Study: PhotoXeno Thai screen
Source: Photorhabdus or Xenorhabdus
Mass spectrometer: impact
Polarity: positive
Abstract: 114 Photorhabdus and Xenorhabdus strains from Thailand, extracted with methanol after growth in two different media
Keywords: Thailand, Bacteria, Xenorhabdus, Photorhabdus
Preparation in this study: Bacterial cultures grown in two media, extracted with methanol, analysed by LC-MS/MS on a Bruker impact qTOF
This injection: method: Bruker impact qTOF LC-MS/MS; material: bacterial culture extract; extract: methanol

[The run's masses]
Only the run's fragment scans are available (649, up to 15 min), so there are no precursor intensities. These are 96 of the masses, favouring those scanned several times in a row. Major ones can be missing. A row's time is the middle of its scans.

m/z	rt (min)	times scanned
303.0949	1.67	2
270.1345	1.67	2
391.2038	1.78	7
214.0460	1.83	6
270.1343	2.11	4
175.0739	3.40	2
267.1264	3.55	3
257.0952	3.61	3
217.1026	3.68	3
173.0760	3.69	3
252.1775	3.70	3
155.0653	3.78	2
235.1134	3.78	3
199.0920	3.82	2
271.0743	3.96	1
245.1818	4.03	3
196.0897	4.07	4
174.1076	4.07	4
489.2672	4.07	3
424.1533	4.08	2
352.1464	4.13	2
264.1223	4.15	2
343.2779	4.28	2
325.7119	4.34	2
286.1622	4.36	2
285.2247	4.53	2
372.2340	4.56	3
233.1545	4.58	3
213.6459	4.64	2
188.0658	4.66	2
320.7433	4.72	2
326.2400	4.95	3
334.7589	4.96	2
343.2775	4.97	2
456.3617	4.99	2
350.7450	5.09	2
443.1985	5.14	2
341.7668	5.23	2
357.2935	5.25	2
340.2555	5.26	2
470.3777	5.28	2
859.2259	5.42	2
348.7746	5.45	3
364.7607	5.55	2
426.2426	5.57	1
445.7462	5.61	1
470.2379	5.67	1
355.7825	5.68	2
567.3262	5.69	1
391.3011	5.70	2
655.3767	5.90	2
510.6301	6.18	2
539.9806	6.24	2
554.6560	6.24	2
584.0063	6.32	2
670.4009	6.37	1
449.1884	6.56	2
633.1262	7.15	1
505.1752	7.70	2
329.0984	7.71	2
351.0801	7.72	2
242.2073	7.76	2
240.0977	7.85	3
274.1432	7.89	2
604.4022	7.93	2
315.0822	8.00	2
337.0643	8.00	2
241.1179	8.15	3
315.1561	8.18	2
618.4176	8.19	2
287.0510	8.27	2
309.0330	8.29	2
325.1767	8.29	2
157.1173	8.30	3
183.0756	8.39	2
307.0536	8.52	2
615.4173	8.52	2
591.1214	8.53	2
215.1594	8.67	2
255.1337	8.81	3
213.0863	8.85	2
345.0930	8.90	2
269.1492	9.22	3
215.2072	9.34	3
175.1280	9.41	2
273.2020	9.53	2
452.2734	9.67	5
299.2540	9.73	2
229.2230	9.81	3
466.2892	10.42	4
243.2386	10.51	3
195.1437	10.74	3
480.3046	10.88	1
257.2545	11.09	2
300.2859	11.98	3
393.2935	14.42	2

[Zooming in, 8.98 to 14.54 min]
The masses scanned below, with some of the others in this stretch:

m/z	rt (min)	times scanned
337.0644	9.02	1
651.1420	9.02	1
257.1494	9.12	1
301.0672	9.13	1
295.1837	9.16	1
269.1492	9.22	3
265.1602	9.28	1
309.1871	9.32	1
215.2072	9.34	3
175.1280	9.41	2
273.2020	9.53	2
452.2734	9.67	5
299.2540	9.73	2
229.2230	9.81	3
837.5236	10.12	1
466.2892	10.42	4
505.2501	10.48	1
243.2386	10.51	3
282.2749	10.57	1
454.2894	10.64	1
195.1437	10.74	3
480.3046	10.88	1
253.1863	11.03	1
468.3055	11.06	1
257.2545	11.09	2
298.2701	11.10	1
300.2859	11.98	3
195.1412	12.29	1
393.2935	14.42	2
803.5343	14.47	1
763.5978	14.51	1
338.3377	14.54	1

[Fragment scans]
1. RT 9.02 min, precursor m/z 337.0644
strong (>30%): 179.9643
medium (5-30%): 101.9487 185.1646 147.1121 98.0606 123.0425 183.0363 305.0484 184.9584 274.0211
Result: Tentative composition C17H14NaO6+. This ion alone may not settle the call. Some main peaks are unassigned, so the spectrum may be mixed.

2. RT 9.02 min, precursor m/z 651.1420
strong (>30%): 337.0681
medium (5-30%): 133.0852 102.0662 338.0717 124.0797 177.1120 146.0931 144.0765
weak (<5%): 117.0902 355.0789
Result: Tentative composition C34H28NaO12+.
Fragment ions:
- 117.0902 = C6H13O2+

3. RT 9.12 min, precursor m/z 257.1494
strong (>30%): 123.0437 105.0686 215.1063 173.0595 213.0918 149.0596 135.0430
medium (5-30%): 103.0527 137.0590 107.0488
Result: Ranked ion formulas (unconfirmed): C17H21O2+ 0.39. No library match.

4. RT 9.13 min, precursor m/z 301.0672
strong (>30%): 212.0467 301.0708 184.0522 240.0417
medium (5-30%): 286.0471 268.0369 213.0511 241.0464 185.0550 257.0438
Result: Ion formula C16H13O6+; adduct and structure open.
Fragment ions:
- 301.0708 = C16H13O6+ precursor
- 257.0438 = C14H9O5+

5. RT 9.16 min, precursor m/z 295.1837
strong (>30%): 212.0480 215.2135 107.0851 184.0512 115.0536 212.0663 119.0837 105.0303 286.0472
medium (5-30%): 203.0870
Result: Formula: undetermined. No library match.

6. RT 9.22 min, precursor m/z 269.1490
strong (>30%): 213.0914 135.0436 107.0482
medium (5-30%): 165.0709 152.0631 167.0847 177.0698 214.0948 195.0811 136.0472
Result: Tentative composition C18H21O2+. A better scan would help confirm this.
Fragment ions:
- 213.0914 = C14H13O2+
- 195.0811 = C14H11O+
- 167.0847 = C13H11+
- 135.0436 = C8H7O2+
- 107.0482 = C7H7O+

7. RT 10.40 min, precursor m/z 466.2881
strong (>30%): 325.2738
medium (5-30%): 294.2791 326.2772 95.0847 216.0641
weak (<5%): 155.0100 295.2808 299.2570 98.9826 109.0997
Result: lysophosphatidylethanolamine; LPE 17:1; C22H44NO7P; [M+H]+.
Fragment ions:
- 325.2738 = C20H37O3+
- 299.2570 = C18H35O3+
- 294.2791 = C19H36NO+
- 98.9826 = H4O4P+
- 95.0847 = C7H11+

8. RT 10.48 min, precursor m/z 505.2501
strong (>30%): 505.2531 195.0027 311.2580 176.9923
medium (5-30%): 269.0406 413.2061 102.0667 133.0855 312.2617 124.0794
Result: Lipid LPG 16:1 (C22H43O9P, [M+Na]+); chains and positions are not fixed.
Fragment ions:
- 505.2531 = C22H43NaO9P+ precursor
- 311.2580 = C19H35O3+

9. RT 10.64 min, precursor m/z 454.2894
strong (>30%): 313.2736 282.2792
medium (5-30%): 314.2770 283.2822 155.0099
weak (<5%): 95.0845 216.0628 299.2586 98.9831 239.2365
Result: lysophosphatidylethanolamine; LPE 16:0; C21H44NO7P; [M+H]+.
Fragment ions:
- 313.2736 = C19H37O3+
- 282.2792 = C18H36NO+
- 155.0099 = C3H8O5P+

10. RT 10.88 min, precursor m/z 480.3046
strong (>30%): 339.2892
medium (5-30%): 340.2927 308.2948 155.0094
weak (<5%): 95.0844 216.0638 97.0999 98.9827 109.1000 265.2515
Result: LPE 18:1, C23H46NO7P, [M+H]+; lysophosphatidylethanolamine by its class-specific fragments.
Fragment ions:
- 339.2892 = C21H39O3+
- 308.2948 = C20H38NO+
- 155.0094 = C3H8O5P+
- 95.0844 = C7H11+

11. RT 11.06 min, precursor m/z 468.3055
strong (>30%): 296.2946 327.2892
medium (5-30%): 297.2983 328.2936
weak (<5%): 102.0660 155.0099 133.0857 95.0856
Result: Fragments are those of a lysophosphatidylethanolamine. Mass fits LPE 17:0, C22H46NO7P, as [M+H]+.
Fragment ions:
- 327.2892 = C20H39O3+
- 296.2946 = C19H38NO+

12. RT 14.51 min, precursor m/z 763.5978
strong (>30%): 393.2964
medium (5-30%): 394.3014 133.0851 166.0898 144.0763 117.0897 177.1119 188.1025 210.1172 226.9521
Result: Tentative composition C44H84NaO8+. This ion alone may not settle the call.
Fragment ions:
- 117.0897 = C6H13O2+

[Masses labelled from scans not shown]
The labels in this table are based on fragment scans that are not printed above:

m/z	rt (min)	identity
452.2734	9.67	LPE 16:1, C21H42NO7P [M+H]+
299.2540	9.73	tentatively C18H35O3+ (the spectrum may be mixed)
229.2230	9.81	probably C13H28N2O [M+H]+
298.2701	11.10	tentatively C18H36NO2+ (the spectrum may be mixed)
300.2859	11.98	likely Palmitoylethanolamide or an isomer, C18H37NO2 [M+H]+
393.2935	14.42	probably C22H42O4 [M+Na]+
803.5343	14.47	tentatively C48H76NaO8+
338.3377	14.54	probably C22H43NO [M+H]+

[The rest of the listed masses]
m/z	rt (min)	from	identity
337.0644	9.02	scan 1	tentatively C17H14NaO6+ (the spectrum may be mixed)
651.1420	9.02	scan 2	tentatively C34H28NaO12+
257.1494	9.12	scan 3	unknown
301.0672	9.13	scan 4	C16H13O6+
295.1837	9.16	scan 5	unknown
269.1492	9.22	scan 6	tentatively C18H21O2+
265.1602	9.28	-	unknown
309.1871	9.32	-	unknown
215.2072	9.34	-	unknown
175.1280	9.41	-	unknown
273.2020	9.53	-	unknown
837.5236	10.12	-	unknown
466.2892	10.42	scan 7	LPE 17:1, C22H44NO7P [M+H]+
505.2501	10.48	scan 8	LPG 16:1, C22H43O9P [M+Na]+
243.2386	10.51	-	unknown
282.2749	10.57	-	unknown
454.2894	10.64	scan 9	LPE 16:0, C21H44NO7P [M+H]+
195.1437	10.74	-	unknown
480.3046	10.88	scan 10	LPE 18:1, C23H46NO7P [M+H]+
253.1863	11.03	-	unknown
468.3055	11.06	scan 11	LPE 17:0, C22H46NO7P [M+H]+
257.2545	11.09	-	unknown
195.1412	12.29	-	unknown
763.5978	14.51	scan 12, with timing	probably [2M+Na]+ of the molecule that gives 393.2935 (C22H42O4)

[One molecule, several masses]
- At 14.42 min, 2 masses probably come from one molecule, C22H42O4: 393.2935 [M+Na]+ and 763.5978 [2M+Na]+.